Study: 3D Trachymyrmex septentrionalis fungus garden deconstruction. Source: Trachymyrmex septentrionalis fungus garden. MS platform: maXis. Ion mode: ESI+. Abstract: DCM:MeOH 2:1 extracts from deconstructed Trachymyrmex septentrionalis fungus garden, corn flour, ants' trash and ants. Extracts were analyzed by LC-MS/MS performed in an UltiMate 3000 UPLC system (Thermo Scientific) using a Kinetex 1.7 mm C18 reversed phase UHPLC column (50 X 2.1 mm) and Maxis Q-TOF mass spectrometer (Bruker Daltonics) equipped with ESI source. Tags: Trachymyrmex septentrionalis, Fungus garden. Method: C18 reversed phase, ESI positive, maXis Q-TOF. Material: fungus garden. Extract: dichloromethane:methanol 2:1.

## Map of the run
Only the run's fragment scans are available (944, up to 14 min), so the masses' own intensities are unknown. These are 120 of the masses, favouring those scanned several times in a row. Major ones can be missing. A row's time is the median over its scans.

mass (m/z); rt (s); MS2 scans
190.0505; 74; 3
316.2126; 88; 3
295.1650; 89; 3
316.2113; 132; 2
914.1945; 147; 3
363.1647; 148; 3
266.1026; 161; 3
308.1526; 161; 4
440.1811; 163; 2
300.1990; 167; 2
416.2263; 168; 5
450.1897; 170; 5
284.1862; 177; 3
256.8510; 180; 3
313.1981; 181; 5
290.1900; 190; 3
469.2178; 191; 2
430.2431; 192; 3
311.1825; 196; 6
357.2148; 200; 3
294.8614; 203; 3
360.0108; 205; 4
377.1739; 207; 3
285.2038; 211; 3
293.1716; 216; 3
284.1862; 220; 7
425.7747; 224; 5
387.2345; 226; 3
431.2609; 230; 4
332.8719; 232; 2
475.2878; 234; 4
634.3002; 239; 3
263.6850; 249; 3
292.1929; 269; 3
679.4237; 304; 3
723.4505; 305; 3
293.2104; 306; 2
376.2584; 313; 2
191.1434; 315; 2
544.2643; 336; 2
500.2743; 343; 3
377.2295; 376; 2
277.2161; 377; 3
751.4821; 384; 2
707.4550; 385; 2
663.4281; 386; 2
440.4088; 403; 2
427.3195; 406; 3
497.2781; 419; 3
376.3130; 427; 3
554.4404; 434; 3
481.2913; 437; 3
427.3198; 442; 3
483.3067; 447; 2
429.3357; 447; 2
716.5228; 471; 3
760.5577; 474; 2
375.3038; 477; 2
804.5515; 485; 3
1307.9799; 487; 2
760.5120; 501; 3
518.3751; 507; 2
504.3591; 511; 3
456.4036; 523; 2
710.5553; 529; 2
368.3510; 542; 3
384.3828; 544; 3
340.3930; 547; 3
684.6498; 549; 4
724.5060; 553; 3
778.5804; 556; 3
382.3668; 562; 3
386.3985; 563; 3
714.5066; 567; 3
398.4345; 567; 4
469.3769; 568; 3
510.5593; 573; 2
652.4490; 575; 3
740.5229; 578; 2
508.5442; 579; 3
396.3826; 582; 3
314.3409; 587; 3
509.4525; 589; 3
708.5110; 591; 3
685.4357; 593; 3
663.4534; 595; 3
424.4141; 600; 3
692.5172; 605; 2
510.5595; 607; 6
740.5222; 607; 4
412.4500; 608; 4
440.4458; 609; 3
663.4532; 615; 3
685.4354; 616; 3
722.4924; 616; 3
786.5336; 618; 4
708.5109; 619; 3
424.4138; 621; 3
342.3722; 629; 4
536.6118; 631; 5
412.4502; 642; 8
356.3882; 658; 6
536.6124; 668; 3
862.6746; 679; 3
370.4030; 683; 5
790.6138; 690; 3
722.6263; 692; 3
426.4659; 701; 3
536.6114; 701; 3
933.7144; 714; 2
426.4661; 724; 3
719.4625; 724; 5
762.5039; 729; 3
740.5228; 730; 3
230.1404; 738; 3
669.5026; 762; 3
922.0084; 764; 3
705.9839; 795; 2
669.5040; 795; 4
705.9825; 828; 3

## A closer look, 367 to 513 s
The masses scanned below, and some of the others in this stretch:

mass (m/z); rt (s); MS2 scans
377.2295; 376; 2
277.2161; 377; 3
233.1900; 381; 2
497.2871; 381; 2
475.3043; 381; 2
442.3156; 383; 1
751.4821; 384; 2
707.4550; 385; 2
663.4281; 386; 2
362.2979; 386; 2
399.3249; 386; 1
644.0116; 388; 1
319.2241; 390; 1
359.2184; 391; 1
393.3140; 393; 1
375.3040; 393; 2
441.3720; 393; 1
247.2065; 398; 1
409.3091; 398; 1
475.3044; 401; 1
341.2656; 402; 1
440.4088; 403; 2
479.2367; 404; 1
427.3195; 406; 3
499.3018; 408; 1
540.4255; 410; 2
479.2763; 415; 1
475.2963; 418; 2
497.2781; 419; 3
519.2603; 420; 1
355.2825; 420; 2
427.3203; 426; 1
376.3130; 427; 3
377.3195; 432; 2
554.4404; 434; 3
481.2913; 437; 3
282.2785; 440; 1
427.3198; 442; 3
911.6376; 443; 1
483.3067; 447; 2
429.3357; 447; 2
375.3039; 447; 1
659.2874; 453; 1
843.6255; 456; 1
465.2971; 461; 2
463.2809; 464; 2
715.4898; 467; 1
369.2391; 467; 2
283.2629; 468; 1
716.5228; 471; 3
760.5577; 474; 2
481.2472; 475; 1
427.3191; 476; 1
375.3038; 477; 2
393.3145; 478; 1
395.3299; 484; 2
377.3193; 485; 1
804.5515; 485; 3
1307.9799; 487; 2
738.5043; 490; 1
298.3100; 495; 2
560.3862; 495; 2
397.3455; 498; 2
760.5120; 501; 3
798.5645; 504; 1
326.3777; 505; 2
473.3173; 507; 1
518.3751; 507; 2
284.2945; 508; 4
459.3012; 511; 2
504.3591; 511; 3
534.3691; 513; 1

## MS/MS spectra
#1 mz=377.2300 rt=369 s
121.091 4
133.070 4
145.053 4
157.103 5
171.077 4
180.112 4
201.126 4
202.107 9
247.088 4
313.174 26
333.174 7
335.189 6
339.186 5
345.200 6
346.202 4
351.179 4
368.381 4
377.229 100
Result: Best ion formula, uncertain: C20H34NaO5+. A better scan would help confirm this.

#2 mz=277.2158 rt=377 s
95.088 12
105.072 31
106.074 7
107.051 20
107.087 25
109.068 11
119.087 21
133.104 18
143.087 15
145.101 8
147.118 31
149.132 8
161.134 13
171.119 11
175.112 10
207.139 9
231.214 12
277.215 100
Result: Composition C18H29O2+; not identified further.

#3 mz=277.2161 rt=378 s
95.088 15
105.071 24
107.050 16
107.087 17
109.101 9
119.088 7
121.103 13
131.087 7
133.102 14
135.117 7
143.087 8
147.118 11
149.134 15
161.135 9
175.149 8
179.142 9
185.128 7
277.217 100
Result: Composition C18H29O2+; not identified further.
Peak assignments:
277.217 precursor
179.142 C12H19O+
175.149 C13H19+
147.118 C11H15+
143.087 C11H11+
135.117 C10H15+
133.102 C10H13+
131.087 C10H11+
109.101 C8H13+
107.050 C7H7O+
105.071 C8H9+

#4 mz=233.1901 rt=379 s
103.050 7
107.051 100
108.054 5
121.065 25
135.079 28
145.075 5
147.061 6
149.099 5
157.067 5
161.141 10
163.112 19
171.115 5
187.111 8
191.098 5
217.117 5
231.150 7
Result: Best ion formula, uncertain: C16H25O+. This spectrum alone may not be enough to confirm it. Much of the strong signal is not assigned to this ion.

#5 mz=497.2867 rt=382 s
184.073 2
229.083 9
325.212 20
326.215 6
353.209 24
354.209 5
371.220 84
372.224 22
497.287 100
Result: Ion C28H42NaO6+, likely [M+Na]+ of C28H42O6; structure open. Class: Prenol lipids.
Peak assignments:
497.287 precursor
371.220 C21H32NaO4+
353.209 C21H30NaO3+
229.083 C12H14NaO3+

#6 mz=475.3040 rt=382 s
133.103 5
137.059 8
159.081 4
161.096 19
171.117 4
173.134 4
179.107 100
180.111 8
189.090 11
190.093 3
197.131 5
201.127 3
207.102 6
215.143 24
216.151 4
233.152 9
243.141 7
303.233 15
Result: Appears at about the same time as scan 5, and together they fit one molecule, C28H42O6, as [M+Na]+ there and [M+H]+ here. So this ion is probably C28H43O6+.
Peak assignments:
303.233 C20H31O2+
215.143 C15H19O+
207.102 C12H15O3+
179.107 C11H15O2+
171.117 C13H15+
161.096 C11H13O+
159.081 C11H11O+
137.059 C8H9O2+

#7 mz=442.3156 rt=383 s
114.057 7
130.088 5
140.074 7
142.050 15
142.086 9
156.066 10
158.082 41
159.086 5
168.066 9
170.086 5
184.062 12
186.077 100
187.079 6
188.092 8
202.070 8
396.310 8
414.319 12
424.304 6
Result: Best ion formula, uncertain: C24H44NO6+.
Peak assignments:
396.310 C23H42NO4+
188.092 C8H14NO4+
186.077 C8H12NO4+
184.062 C8H10NO4+
168.066 C8H10NO3+
158.082 C7H12NO3+
156.066 C7H10NO3+
142.086 C7H12NO2+
142.050 C6H8NO3+
130.088 C6H12NO2+

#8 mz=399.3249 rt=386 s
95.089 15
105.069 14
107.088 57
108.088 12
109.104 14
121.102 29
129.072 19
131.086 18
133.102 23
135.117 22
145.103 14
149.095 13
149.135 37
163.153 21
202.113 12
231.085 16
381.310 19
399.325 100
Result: Best ion formula, uncertain: C27H43O2+. A better scan would help confirm this.

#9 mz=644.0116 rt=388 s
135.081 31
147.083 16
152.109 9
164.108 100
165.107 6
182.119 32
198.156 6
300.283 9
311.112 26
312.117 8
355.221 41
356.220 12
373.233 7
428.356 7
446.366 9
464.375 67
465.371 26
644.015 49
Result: By mass alone: 164.108 C10H14NO+, 135.081 C9H11O+. No confident formula. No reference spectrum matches.

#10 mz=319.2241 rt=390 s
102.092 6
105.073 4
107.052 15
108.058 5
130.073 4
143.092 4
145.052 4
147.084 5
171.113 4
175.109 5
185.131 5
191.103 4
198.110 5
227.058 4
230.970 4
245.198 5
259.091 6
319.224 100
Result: Composition C18H32NaO3+; not identified further. This ion alone may not settle the call.

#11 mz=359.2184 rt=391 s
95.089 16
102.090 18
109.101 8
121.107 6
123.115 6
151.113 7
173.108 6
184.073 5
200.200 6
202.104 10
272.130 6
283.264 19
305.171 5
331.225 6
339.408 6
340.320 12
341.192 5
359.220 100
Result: Best ion formula, uncertain: C20H32NaO4+.

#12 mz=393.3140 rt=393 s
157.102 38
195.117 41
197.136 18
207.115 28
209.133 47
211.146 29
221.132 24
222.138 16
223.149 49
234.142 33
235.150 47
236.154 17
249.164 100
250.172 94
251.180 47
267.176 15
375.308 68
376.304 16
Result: Best ion formula, uncertain: C28H41O+.
Peak assignments:
375.308 C28H39+
267.176 C19H23O+
251.180 C19H23+
250.172 C19H22+•
249.164 C19H21+
235.150 C18H19+
234.142 C18H18+•
223.149 C17H19+
221.132 C17H17+
209.133 C16H17+
195.117 C15H15+
157.102 C12H13+

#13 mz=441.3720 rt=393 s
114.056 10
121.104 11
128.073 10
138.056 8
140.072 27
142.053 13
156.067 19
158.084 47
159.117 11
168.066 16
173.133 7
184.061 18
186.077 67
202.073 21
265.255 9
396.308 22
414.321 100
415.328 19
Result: By mass alone: 173.133 C13H17+, 159.117 C12H15+, 156.067 C7H10NO3+, 140.072 C7H10NO2+, 114.056 C5H8NO2+. No confident formula. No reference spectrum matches.

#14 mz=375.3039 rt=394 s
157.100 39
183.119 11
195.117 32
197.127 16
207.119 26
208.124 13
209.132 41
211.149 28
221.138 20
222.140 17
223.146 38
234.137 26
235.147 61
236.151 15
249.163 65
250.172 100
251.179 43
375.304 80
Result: Best ion formula, uncertain: C28H39+. This ion alone may not settle the call.
Peak assignments:
375.304 precursor
251.179 C19H23+
250.172 C19H22+•
249.163 C19H21+
222.140 C17H18+•
211.149 C16H19+
209.132 C16H17+
207.119 C16H15+
195.117 C15H15+

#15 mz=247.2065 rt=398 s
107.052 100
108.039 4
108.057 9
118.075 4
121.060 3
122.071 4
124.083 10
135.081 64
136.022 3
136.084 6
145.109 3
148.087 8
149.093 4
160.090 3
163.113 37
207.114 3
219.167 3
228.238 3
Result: By mass alone: 163.113 C11H15O+. No confident formula. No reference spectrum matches.

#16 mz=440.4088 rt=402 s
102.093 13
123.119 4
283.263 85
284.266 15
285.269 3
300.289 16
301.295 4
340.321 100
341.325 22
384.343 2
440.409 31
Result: Ion C27H54NO3+, likely [M+H]+ of C27H53NO3; structure open.
Peak assignments:
440.409 precursor
340.321 C21H42NO2+
300.289 C18H38NO2+
283.263 C18H35O2+
Candidates for C27H53NO3 [M+H]+, with the chance of each:
0.20 CCCCCCCCCCCCCCCC(=O)OCCN1C(C)(C)CC(O)CC1(C)C (in silico)
0.80 none of these

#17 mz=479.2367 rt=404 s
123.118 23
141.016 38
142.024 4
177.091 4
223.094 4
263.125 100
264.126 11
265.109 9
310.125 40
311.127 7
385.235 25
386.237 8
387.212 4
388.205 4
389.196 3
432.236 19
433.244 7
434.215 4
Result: Best ion formula, uncertain: C22H36N2NaO8+.
Peak assignments:
310.125 C13H21NNaO6+
265.109 C14H17O5+
177.091 C11H13O2+
141.016 C4H6NaO4+

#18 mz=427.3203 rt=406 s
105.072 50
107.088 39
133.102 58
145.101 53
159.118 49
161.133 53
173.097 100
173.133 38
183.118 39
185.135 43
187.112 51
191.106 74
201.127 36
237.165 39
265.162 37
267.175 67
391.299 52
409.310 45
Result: Composition C28H43O3+; not identified further. Class: Steroids and steroid derivatives.
Peak assignments:
409.310 C28H41O2+
391.299 C28H39O+
267.175 C19H23O+
237.165 C18H21+
201.127 C14H17O+
191.106 C12H15O2+
187.112 C13H15O+
183.118 C14H15+
173.133 C13H17+
173.097 C12H13O+
161.133 C12H17+
159.118 C12H15+
145.101 C11H13+
133.102 C10H13+

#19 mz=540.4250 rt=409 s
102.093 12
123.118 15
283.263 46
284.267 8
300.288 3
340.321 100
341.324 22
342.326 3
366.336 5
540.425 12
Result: Ion C31H58NO6+, likely [M+H]+ of C31H57NO6; structure open. Class: Fatty Acyls.
Peak assignments:
540.425 precursor
366.336 C23H44NO2+
340.321 C21H42NO2+
283.263 C18H35O2+
123.118 C9H15+
Candidates for C31H57NO6 [M+H]+, with the chance of each:
0.23 CCCCCCCCCCCCCCCC(=O)OCCN1C(C)(C)CC(OC(=O)CCC(=O)O)CC1(C)C (in silico)
0.77 none of these

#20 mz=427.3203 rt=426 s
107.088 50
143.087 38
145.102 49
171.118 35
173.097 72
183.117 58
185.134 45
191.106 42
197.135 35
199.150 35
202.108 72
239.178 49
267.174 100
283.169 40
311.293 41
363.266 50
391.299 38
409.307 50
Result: Composition C28H43O3+; not identified further. Class: Steroids and steroid derivatives.
Peak assignments:
391.299 C28H39O+
283.169 C19H23O2+
267.174 C19H23O+
199.150 C15H19+
191.106 C12H15O2+
185.134 C14H17+
183.117 C14H15+
173.097 C12H13O+
171.118 C13H15+
145.102 C11H13+

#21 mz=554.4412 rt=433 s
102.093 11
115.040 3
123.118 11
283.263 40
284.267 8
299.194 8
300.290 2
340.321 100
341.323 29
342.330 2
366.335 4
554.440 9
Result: Composition C32H60NO6+; not identified further. Class: Fatty Acyls.
Peak assignments:
554.440 precursor
340.321 C21H42NO2+
283.263 C18H35O2+
123.118 C9H15+

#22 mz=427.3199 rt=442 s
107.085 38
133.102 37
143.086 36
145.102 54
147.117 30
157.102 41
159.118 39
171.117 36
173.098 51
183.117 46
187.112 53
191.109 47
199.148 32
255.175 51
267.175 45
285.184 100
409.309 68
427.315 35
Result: Level 4: C28H43O3+.
Peak assignments:
409.309 C28H41O2+
285.184 C19H25O2+
267.175 C19H23O+
255.175 C18H23O+
199.148 C15H19+
187.112 C13H15O+
183.117 C14H15+
171.117 C13H15+
159.118 C12H15+
157.102 C12H13+
147.117 C11H15+
145.102 C11H13+
143.086 C11H11+
133.102 C10H13+
107.085 C8H11+

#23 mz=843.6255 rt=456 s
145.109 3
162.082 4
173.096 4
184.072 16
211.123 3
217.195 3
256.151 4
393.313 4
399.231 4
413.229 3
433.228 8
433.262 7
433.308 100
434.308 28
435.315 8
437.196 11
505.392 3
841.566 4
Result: Best ion formula, uncertain: C56H84NaO4+. This ion alone may not settle the call.
Peak assignments:
433.308 C28H42NaO2+
393.313 C26H42NaO+
173.096 C12H13O+

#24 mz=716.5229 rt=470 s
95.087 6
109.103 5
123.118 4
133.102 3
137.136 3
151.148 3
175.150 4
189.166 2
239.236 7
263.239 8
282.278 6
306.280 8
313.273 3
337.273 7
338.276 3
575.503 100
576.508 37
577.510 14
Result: Lipid: PE 34:2 (C39H74NO8P, [M+H]+).
Peak assignments:
575.503 C37H67O4+
337.273 C21H37O3+
306.280 C20H36NO+
263.239 C18H31O+
239.236 C16H31O+
95.087 C7H11+

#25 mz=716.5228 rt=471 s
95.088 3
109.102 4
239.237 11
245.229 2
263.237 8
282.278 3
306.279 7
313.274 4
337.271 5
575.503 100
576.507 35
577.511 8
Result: [M+H]+ of PE 34:2, C39H74NO8P (rule-based lipid annotation).
Peak assignments:
575.503 C37H67O4+
313.274 C19H37O3+
306.279 C20H36NO+
263.237 C18H31O+
239.237 C16H31O+
109.102 C8H13+

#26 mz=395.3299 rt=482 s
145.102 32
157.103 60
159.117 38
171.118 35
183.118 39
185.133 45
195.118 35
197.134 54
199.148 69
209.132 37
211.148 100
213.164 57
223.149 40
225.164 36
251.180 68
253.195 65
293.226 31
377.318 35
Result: Composition C28H43O+; not identified further. Class: Steroids and steroid derivatives.
Peak assignments:
293.226 C22H29+
253.195 C19H25+
251.180 C19H23+
225.164 C17H21+
223.149 C17H19+
213.164 C16H21+
211.148 C16H19+
209.132 C16H17+
199.148 C15H19+
197.134 C15H17+
195.118 C15H15+
185.133 C14H17+
183.118 C14H15+
171.118 C13H15+
159.117 C12H15+
157.103 C12H13+
145.102 C11H13+
Candidates, with the chance of each:
0.22 Cerevisterol, CC(C)C(C)C=CC(C)C1CCC2C3=CC(O)C4(O)CC(O)CCC4(C)C3CCC21C as [M+H-2H2O]+
0.14 ergosta-5,7,22,24(28)-tetraen-3beta-ol, C=C(C=CC(C)C1CCC2C3=CC=C4CC(O)CCC4(C)C3CCC21C)C(C)C as [M+H]+
0.06 2beta,3beta,12alpha-trihydroxyergosta-7,22-diene, CC(C)C(C)C=CC(C)C1CCC2C3=CCC4CC(O)C(O)CC4(C)C3CC(O)C21C as [M+H-2H2O]+
0.58 none of these

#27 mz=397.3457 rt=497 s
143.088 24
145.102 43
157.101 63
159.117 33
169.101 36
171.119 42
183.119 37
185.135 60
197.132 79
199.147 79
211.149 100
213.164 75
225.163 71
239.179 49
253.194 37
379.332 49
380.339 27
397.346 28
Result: Composition C28H45O+; not identified further. Class: Steroids and steroid derivatives.
Peak assignments:
397.346 precursor
239.179 C18H23+
225.163 C17H21+
213.164 C16H21+
211.149 C16H19+
197.132 C15H17+
183.119 C14H15+
169.101 C13H13+
159.117 C12H15+
157.101 C12H13+
145.102 C11H13+

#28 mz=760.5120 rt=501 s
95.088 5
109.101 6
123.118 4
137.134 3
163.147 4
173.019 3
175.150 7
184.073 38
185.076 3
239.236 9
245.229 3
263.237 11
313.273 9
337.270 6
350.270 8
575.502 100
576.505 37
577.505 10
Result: PS 34:2, C40H74NO10P, [M+H]+; phosphatidylserine by its class-specific fragments.
Peak assignments:
575.502 C37H67O4+
350.270 C21H36NO3+
313.273 C19H37O3+
263.237 C18H31O+
175.150 C13H19+
109.101 C8H13+

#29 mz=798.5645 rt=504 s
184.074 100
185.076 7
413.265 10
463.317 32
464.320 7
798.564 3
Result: Ion C44H81NO9P+, likely [M+H]+ of C44H80NO9P; structure open. Class: Glycerophospholipids.
Peak assignments:
798.564 precursor
463.317 C24H48O6P+
184.074 C5H15NO4P+

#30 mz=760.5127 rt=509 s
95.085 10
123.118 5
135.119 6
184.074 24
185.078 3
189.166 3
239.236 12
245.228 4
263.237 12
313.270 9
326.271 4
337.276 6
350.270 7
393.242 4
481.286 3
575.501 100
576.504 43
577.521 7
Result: phosphatidylserine; PS 34:2; C40H74NO10P; [M+H]+. Sum composition; the individual chains are not resolved.
Peak assignments:
577.521 C37H69O4+
350.270 C21H36NO3+
337.276 C21H37O3+
326.271 C19H36NO3+
263.237 C18H31O+

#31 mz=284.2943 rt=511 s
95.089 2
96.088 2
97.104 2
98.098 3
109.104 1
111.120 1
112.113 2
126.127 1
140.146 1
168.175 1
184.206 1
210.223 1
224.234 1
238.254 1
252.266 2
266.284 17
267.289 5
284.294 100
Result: Ion C18H38NO+, likely [M+H]+ of C18H37NO; structure open.
Peak assignments:
284.294 precursor
266.284 C18H36N+
238.254 C16H32N+
210.223 C14H28N+
184.206 C12H26N+
168.175 C11H22N+
126.127 C8H16N+
112.113 C7H14N+
Candidates for C18H37NO [M+H]+, with the chance of each:
0.32 N-octadecylidenehydroxylamine, CCCCCCCCCCCCCCCCCC=NO
0.13 N-octadecan-2-ylidenehydroxylamine, CCCCCCCCCCCCCCCCC(C)=NO
0.55 none of these

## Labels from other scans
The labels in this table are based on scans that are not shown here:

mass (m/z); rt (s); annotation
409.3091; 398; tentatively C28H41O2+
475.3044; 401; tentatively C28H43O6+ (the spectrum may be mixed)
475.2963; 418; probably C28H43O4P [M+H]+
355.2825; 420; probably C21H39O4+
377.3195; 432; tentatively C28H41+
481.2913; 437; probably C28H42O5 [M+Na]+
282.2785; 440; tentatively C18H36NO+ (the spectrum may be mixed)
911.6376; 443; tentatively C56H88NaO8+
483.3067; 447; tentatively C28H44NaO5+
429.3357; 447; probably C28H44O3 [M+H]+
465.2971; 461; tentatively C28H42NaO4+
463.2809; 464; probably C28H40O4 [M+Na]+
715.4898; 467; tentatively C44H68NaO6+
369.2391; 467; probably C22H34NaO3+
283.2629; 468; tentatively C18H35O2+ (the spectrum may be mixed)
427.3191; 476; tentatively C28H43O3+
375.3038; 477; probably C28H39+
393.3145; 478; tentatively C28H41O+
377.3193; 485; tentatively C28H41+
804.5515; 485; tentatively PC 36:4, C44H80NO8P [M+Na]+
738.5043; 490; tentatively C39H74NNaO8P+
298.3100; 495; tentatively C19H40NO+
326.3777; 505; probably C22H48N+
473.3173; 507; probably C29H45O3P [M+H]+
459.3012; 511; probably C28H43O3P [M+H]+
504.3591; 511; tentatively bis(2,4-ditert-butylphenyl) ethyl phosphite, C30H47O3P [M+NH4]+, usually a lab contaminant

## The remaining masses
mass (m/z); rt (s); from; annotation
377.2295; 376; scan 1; tentatively C20H34NaO5+
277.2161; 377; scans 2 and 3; probably C18H29O2+
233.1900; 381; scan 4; tentatively C16H25O+ (the spectrum may be mixed)
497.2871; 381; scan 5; probably C28H42O6 [M+Na]+
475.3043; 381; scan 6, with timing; probably [M+H]+ of the molecule that gives 497.2871 (C28H42O6)
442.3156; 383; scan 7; tentatively C24H44NO6+
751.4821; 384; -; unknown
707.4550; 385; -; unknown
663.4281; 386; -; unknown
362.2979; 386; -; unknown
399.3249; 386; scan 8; tentatively C27H43O2+
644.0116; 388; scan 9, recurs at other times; unknown (perhaps background, or a peak's tail)
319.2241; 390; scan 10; probably C18H32NaO3+
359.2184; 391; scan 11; tentatively C20H32NaO4+
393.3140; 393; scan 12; tentatively C28H41O+
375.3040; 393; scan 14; tentatively C28H39+
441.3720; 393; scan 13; unknown
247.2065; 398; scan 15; unknown
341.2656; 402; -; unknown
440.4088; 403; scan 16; probably C27H53NO3 [M+H]+
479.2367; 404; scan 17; tentatively C22H36N2NaO8+
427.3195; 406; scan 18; C28H43O3+
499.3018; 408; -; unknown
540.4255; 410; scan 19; probably C31H57NO6 [M+H]+
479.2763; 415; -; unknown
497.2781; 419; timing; probably [M+Na]+ of the molecule that gives 475.2963 (C28H43O4P)
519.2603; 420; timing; probably [M+2Na-H]+ of the molecule that gives 475.2963 (C28H43O4P)
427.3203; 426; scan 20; C28H43O3+
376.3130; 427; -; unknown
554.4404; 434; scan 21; C32H60NO6+
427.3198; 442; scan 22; C28H43O3+
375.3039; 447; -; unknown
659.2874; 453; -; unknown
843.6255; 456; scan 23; tentatively C56H84NaO4+
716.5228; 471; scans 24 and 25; PE 34:2, C39H74NO8P [M+H]+
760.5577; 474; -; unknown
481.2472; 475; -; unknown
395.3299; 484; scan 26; C28H43O+
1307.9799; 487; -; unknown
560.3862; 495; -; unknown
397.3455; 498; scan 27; C28H45O+
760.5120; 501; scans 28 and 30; PS 34:2, C40H74NO10P [M+H]+
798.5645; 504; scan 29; probably C44H80NO9P [M+H]+
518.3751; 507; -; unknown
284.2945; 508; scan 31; probably C18H37NO [M+H]+
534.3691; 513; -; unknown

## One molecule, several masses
- At 381 s, 2 masses probably come from one molecule, C28H42O6: 497.2871 [M+Na]+ and 475.3043 [M+H]+.
- At 418 s, 3 masses probably come from one molecule, C28H43O4P: 475.2963 [M+H]+, 497.2781 [M+Na]+ and 519.2603 [M+2Na-H]+.